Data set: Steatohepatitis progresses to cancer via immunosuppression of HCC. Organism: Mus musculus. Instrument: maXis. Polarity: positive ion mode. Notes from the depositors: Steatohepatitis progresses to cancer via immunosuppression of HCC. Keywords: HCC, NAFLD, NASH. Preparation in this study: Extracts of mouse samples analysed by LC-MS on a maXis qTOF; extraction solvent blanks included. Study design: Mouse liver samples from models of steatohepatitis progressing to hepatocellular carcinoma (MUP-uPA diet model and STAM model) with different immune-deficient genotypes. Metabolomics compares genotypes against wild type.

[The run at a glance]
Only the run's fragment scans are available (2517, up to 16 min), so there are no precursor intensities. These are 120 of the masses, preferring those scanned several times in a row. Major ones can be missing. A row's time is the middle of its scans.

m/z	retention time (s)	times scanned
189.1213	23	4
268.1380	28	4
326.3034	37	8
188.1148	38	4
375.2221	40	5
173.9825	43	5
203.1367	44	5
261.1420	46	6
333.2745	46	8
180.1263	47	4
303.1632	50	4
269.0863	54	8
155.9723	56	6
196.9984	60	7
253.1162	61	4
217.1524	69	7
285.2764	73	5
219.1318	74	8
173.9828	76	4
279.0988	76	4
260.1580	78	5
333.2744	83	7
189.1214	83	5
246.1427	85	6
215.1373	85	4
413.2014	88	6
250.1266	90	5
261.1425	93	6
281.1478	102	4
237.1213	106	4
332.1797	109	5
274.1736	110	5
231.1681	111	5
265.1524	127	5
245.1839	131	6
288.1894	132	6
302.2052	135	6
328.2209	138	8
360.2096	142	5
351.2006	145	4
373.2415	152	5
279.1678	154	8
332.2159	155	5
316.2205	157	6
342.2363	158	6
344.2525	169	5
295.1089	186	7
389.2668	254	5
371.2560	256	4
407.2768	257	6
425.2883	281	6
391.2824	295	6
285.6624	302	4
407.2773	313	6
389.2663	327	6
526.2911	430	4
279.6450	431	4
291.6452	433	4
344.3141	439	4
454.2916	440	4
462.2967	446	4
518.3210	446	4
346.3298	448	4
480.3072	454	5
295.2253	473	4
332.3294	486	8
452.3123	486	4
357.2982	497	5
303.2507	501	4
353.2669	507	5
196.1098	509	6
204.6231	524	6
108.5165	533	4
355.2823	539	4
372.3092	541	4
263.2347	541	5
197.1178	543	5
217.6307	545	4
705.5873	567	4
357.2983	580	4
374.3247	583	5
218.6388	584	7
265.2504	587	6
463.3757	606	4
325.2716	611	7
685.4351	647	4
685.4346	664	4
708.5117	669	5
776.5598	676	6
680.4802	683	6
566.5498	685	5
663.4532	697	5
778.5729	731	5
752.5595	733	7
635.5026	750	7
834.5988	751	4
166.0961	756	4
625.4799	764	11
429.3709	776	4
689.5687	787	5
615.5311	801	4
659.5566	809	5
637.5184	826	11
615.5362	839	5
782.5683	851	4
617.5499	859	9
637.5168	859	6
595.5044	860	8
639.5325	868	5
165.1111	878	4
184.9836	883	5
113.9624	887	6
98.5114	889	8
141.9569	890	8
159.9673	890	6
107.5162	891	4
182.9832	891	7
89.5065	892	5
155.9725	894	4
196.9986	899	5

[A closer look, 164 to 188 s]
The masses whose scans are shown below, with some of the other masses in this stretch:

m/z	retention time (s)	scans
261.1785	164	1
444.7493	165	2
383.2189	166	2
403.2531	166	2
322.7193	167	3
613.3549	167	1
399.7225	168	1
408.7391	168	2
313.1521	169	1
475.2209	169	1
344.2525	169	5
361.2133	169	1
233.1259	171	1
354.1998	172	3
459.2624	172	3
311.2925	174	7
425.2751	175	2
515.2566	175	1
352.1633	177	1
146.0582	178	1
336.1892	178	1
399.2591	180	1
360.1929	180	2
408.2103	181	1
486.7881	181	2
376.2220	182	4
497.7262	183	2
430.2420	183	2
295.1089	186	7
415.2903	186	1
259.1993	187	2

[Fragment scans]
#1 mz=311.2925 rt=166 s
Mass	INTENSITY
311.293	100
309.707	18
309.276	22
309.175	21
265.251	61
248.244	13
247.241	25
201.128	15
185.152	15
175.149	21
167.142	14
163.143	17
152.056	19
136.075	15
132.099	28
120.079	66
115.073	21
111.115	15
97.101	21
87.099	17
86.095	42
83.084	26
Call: Precursor loses C2H6O to 265.251. Fragments with one fitting formula: 111.115 C8H15+, 97.101 C7H13+, 86.095 C5H12N+, 83.084 C6H11+.

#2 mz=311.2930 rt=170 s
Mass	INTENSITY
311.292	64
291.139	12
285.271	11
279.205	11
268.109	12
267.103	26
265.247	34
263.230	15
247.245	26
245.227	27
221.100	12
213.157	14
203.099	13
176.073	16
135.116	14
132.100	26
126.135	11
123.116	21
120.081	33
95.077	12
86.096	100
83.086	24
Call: Fragments with one fitting formula: 86.096 C5H12N+, 83.086 C6H11+.

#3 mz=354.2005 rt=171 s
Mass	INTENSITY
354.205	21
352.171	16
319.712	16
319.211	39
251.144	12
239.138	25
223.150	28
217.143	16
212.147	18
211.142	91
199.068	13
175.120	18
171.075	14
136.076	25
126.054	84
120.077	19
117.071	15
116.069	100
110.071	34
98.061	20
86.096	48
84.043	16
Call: Ion formula probably C17H28N3O5+.
Annotated peaks:
- 84.043 = C4H6NO+
- 86.096 = C5H12N+
- 98.061 = C5H8NO+
- 110.071 = C5H8N3+
- 116.069 = C5H10NO2+
- 126.054 = C6H8NO2+
- 136.076 = C8H10NO+
- 171.075 = C7H11N2O3+
- 175.120 = C11H15N2+
- 199.068 = C8H11N2O4+
- 211.142 = C11H19N2O2+
- 217.143 = C11H21O4+
- 239.138 = C12H19N2O3+

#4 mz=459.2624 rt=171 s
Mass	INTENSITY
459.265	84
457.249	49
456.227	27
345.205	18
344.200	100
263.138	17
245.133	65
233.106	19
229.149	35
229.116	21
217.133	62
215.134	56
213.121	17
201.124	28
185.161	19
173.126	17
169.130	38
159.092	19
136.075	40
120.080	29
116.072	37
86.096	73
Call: Fragments with one fitting formula: 86.096 C5H12N+.

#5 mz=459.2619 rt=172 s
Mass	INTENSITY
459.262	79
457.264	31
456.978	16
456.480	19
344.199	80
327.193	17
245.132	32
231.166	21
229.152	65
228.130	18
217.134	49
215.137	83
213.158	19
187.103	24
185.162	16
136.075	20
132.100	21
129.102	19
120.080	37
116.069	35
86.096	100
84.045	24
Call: Likely formula C21H38N4O5S ([M+H]+, ion C21H39N4O5S+). A better scan would help confirm this.
Annotated peaks:
- 84.045 = C4H6NO+
- 86.096 = C5H12N+
- 116.069 = C5H10NO2+
- 120.080 = C8H10N+
- 129.102 = C6H13N2O+
- 132.100 = C6H14NO2+
- 136.075 = C8H10NO+
- 185.162 = C10H21N2O+
- 213.158 = C11H21N2O2+
- 215.137 = C10H19N2O3+
- 228.130 = C10H18N3O3+
- 229.152 = C11H21N2O3+
- 344.199 = C16H30N3O3S+
- 459.262 = precursor

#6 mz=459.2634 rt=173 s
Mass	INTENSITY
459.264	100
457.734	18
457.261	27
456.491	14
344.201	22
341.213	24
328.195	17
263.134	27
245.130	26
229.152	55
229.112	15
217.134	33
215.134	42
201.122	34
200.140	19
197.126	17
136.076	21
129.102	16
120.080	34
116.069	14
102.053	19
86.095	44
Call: Likely formula C21H38N4O5S ([M+H]+, ion C21H39N4O5S+). A better scan would help confirm this.
Annotated peaks:
- 86.095 = C5H12N+
- 116.069 = C5H10NO2+
- 120.080 = C8H10N+
- 129.102 = C6H13N2O+
- 136.076 = C8H10NO+
- 197.126 = C10H17N2O2+
- 201.122 = C9H17N2O3+
- 217.134 = C10H21N2OS+
- 229.152 = C11H21N2O3+
- 459.264 = precursor

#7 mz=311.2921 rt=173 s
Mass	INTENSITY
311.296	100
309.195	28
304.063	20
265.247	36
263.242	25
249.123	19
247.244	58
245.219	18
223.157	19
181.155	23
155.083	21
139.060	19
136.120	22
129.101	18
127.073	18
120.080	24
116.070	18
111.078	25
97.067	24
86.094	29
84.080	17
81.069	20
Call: Fragments with one fitting formula: 86.094 C5H12N+, 84.080 C5H10N+.

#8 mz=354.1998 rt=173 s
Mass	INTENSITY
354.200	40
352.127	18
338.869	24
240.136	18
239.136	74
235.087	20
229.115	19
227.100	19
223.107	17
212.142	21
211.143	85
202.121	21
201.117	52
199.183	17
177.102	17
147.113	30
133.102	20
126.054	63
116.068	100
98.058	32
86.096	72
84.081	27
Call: Likely formula C17H27N3O5 ([M+H]+, ion C17H28N3O5+). A better scan would help confirm this.
Annotated peaks:
- 84.081 = C5H10N+
- 86.096 = C5H12N+
- 98.058 = C5H8NO+
- 116.068 = C5H10NO2+
- 126.054 = C6H8NO2+
- 147.113 = C6H15N2O2+
- 177.102 = C10H13N2O+
- 211.143 = C11H19N2O2+
- 212.142 = C15H18N+
- 227.100 = C10H15N2O4+
- 229.115 = C10H17N2O4+
- 239.136 = C12H19N2O3+
- 354.200 = precursor

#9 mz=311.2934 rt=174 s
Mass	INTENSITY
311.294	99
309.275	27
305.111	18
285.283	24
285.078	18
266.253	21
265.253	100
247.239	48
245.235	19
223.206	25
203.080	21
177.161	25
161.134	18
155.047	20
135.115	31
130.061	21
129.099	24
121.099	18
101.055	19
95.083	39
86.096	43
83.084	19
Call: Fragments with one fitting formula: 86.096 C5H12N+, 83.084 C6H11+.

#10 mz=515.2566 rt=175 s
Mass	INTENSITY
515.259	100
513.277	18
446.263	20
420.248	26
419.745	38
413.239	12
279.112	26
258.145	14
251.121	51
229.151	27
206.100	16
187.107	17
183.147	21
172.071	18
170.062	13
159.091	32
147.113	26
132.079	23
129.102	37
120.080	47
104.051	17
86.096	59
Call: Fragments with one fitting formula: 120.080 C8H10N+, 86.096 C5H12N+.

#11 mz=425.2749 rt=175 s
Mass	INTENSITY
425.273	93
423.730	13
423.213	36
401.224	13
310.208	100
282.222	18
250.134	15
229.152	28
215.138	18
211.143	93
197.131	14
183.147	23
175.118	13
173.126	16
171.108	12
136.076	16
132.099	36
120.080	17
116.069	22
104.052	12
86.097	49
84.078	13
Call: Ion formula probably C21H37N4O5+. A better scan would help confirm this.
Annotated peaks:
- 84.078 = C5H10N+
- 86.097 = C5H12N+
- 116.069 = C5H10NO2+
- 120.080 = C8H10N+
- 173.126 = C8H17N2O2+
- 175.118 = C6H15N4O2+
- 183.147 = C10H19N2O+
- 197.131 = C15H17+
- 211.143 = C11H19N2O2+
- 215.138 = C10H19N2O3+
- 229.152 = C11H21N2O3+
- 282.222 = C20H28N+
- 310.208 = C16H28N3O3+
- 425.273 = precursor

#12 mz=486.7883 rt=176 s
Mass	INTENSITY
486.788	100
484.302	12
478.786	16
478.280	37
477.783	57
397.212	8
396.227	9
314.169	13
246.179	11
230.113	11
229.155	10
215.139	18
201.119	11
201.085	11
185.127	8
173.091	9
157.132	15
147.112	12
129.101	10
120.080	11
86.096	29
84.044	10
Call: Fragments with one fitting formula: 120.080 C8H10N+, 86.096 C5H12N+, 84.044 C4H6NO+.

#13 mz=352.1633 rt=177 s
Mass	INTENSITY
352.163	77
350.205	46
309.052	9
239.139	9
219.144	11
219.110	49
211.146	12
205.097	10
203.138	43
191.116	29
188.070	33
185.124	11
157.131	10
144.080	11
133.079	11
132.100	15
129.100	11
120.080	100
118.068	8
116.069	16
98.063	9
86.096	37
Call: [M+H]+ of C20H21N3O3; a weak lead is H-phe-trp-oh, NC(Cc1ccccc1)C(=O)NC(Cc1c[nH]c2ccccc12)C(=O)O or something close to it. A better scan would help confirm this.
Candidates for C20H21N3O3 [M+H]+, with the chance of each:
- 42% H-phe-trp-oh, NC(Cc1ccccc1)C(=O)NC(Cc1c[nH]c2ccccc12)C(=O)O
- 58% something else
Annotated peaks:
- 86.096 = C5H12N+
- 116.069 = C5H10NO2+
- 120.080 = C8H10N+
- 129.100 = C6H13N2O+
- 132.100 = C6H14NO2+
- 144.080 = C10H10N+
- 188.070 = C11H10NO2+
- 191.116 = C11H15N2O+
- 211.146 = C16H19+
- 219.110 = C12H15N2O2+
- 352.163 = precursor

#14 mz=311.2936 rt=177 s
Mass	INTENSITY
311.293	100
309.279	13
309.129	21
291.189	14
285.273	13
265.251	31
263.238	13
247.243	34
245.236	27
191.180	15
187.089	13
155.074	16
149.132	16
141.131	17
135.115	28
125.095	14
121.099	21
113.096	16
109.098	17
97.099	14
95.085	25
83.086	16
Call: Precursor loses C2H6O to 265.251. Fragments with one fitting formula: 97.099 C7H13+, 95.085 C7H11+, 83.086 C6H11+.

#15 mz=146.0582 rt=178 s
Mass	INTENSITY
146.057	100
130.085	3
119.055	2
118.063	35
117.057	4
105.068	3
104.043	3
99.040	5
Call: Ion formula C9H8NO+; adduct and structure open. Likely class: Indoles and derivatives. A better scan would help confirm this.
Annotated peaks:
- 118.063 = C8H8N+ (CO lost)
- 146.057 = precursor

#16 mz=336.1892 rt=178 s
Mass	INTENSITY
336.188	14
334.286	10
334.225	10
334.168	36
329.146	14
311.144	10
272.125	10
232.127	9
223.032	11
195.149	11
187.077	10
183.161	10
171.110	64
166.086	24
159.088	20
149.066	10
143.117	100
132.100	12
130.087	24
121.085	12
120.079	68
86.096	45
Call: [M+H]+ of C17H25N3O4; a weak lead is Gly-Leu-Phe, CC(C)CC(NC(=O)CN)C(=O)NC(Cc1ccccc1)C(=O)O or something close to it. A better scan would help confirm this.
Annotated peaks:
- 86.096 = C5H12N+
- 120.079 = C8H10N+
- 121.085 = C5H13O3+
- 132.100 = C6H14NO2+
- 143.117 = C7H15N2O+
- 166.086 = C9H12NO2+
- 171.110 = C8H15N2O2+
- 195.149 = C11H19N2O+
- 232.127 = C9H18N3O4+
- 272.125 = C16H18NO3+
- 336.188 = precursor

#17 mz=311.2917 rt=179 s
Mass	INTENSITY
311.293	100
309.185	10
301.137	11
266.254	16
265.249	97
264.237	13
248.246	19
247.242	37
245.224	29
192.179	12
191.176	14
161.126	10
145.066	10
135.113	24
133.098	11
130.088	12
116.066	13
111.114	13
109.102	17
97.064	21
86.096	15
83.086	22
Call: Precursor loses C2H6O to 265.249. Fragments with one fitting formula: 86.096 C5H12N+, 83.086 C6H11+.

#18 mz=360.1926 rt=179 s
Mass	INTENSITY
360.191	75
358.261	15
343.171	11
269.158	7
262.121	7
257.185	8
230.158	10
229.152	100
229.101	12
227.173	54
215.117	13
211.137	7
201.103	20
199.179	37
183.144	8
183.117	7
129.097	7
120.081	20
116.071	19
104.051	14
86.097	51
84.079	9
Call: Likely formula C16H29N3O4S ([M+H]+, ion C16H30N3O4S+).
Candidates for C16H29N3O4S [M+H]+, with the chance of each:
- 15% Met-Pro-Ile, CCC(C)C(NC(=O)C1CCCN1C(=O)C(N)CCSC)C(=O)O
- 5% Met-Pro-Leu, CSCCC(N)C(=O)N1CCCC1C(=O)NC(CC(C)C)C(=O)O
- 80% something else
Annotated peaks:
- 84.079 = C5H10N+
- 86.097 = C5H12N+
- 104.051 = C4H10NS+
- 116.071 = C5H10NO2+
- 183.117 = C14H15+
- 199.179 = C11H23N2O+
- 201.103 = C9H17N2OS+
- 227.173 = C12H23N2O2+
- 229.152 = C11H21N2O3+
- 257.185 = C13H25N2O3+
- 262.121 = C10H20N3O3S+ (C6H10O lost)
- 360.191 = precursor

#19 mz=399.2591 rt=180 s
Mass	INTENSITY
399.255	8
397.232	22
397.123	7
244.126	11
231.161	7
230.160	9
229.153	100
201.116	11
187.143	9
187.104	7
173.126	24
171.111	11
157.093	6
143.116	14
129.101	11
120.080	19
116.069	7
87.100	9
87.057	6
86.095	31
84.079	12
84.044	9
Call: Likely formula C19H34N4O5 ([M+H]+, ion C19H35N4O5+). Likely class: Polypeptides. A better scan would help confirm this.
Annotated peaks:
- 84.044 = C4H6NO+
- 84.079 = C5H10N+
- 86.095 = C5H12N+
- 116.069 = C5H10NO2+
- 120.080 = C8H10N+
- 129.101 = C6H13N2O+
- 143.116 = C7H15N2O+
- 171.111 = C8H15N2O2+
- 173.126 = C8H17N2O2+
- 187.104 = C8H15N2O3+
- 187.143 = C9H19N2O2+
- 229.153 = C11H21N2O3+
- 244.126 = C10H18N3O4+
- 399.255 = precursor

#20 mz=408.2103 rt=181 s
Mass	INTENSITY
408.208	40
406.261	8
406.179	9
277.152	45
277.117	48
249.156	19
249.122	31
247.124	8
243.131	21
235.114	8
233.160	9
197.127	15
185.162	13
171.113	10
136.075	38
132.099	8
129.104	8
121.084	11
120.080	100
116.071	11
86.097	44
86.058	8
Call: [M+H]+ of C20H29N3O6; a weak lead is Phe-Leu-Glu, CC(C)CC(NC(=O)C(N)Cc1ccccc1)C(=O)NC(CCC(=O)O)C(=O)O or something close to it.
Annotated peaks:
- 86.058 = C4H8NO+
- 86.097 = C5H12N+
- 116.071 = C5H10NO2+
- 120.080 = C8H10N+
- 136.075 = C8H10NO+
- 171.113 = C8H15N2O2+
- 185.162 = C10H21N2O+
- 197.127 = C10H17N2O2+
- 243.131 = C11H19N2O4+
- 247.124 = C10H19N2O5+
- 249.122 = C13H17N2O3+
- 249.156 = C14H21N2O2+
- 277.152 = C15H21N2O3+
- 408.208 = precursor

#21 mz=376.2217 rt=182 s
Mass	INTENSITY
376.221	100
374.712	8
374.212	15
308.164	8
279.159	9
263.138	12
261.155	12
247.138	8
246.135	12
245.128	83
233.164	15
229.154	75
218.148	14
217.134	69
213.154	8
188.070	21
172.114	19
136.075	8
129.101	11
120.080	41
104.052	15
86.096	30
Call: Likely formula C20H29N3O4 ([M+H]+, ion C20H30N3O4+). A better scan would help confirm this.
Candidates for C20H29N3O4 [M+H]+, with the chance of each:
- 31% Phe-Pro-Ile, CCC(C)C(NC(=O)C1CCCN1C(=O)C(N)Cc1ccccc1)C(=O)O
- 69% something else
Annotated peaks:
- 86.096 = C5H12N+
- 120.080 = C8H10N+
- 129.101 = C6H13N2O+
- 136.075 = C8H10NO+
- 188.070 = C11H10NO2+
- 217.134 = C13H17N2O+
- 218.148 = C9H20N3O3+
- 229.154 = C11H21N2O3+
- 233.164 = C14H21N2O+
- 261.155 = C15H21N2O2+
- 376.221 = precursor

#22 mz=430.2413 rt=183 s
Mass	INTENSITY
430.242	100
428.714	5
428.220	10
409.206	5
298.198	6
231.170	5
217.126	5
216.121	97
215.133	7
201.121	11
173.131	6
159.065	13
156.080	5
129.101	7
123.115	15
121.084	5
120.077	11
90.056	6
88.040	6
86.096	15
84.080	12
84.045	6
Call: Likely COC(=O)CCC(=O)OCCN1C(C)(C)CC(OC(=O)CCC(=O)OC)CC1(C)C (C21H35NO8, [M+H]+). A better scan would help confirm this.
Candidates for C21H35NO8 [M+H]+, with the chance of each:
- 73% COC(=O)CCC(=O)OCCN1C(C)(C)CC(OC(=O)CCC(=O)OC)CC1(C)C
- 27% something else
Annotated peaks:
- 84.045 = C4H6NO+
- 84.080 = C5H10N+ tetrahydropyridinium (piperidine type)
- 86.096 = C5H12N+
- 88.040 = C3H6NO2+
- 90.056 = C3H8NO2+
- 121.084 = C5H13O3+
- 123.115 = C9H15+
- 156.080 = C11H10N+
- 159.065 = C7H11O4+ (piece *CCOC(=O)CCC(=O)OC)
- 173.131 = C13H17+
- 216.121 = C10H18NO4+
- 231.170 = C16H23O+
- 298.198 = C16H28NO4+
- 430.242 = precursor

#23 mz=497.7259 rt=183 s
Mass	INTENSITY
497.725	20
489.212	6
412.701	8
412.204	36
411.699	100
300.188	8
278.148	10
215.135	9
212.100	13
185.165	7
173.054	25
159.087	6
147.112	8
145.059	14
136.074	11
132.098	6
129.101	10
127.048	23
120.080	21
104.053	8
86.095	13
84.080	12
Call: Fragments with one fitting formula: 86.095 C5H12N+, 84.080 C5H10N+.

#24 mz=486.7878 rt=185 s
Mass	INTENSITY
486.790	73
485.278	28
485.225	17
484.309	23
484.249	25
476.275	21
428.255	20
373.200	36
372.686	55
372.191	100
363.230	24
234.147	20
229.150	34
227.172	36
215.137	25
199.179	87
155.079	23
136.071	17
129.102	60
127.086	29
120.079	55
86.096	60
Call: Fragments with one fitting formula: 86.096 C5H12N+.

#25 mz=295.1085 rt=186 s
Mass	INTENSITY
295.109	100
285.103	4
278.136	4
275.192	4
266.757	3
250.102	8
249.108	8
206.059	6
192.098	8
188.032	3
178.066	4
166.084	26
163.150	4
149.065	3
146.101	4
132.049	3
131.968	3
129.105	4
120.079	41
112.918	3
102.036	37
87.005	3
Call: Ion formula probably C14H19N2O3S+. A better scan would help confirm this.
Annotated peaks:
- 87.005 = C3H3O3+
- 102.036 = C4H8NS+
- 120.079 = C8H10N+
- 166.084 = C9H12NO2+
- 178.066 = C10H12NS+
- 188.032 = C10H6NO3+
- 206.059 = C11H12NOS+ (C3H7NO2 lost)
- 295.109 = precursor

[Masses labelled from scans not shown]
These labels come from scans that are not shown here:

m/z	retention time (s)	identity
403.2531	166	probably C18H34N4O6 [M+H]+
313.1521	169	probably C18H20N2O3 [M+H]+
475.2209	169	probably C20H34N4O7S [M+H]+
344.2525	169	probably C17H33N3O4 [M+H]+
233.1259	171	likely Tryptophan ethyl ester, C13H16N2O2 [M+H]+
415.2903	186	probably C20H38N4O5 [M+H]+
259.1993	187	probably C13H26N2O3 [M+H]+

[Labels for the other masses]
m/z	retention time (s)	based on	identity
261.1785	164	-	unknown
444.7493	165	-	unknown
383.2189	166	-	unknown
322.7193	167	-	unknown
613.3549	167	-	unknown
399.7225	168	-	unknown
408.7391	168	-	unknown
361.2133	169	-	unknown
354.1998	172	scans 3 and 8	probably C17H27N3O5 [M+H]+
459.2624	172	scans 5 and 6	probably C21H38N4O5S [M+H]+
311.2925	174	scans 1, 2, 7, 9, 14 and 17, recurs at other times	unknown (perhaps background, or a peak's tail)
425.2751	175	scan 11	tentatively C21H37N4O5+
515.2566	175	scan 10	unknown
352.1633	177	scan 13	tentatively H-phe-trp-oh or an isomer, C20H21N3O3 [M+H]+
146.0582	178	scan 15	probably C9H8NO+
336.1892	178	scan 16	tentatively Gly-Leu-Phe or an isomer, C17H25N3O4 [M+H]+
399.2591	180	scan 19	probably C19H34N4O5 [M+H]+
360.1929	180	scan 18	probably C16H29N3O4S [M+H]+
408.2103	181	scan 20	tentatively Phe-Leu-Glu or an isomer, C20H29N3O6 [M+H]+
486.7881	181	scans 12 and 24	unknown
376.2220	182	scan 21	probably C20H29N3O4 [M+H]+
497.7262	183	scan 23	unknown
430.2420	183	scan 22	likely COC(=O)CCC(=O)OCCN1C(C)(C)CC(OC(=O)CCC(=O)OC)CC1(C)C, C21H35NO8 [M+H]+, usually a lab contaminant
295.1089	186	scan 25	tentatively C14H19N2O3S+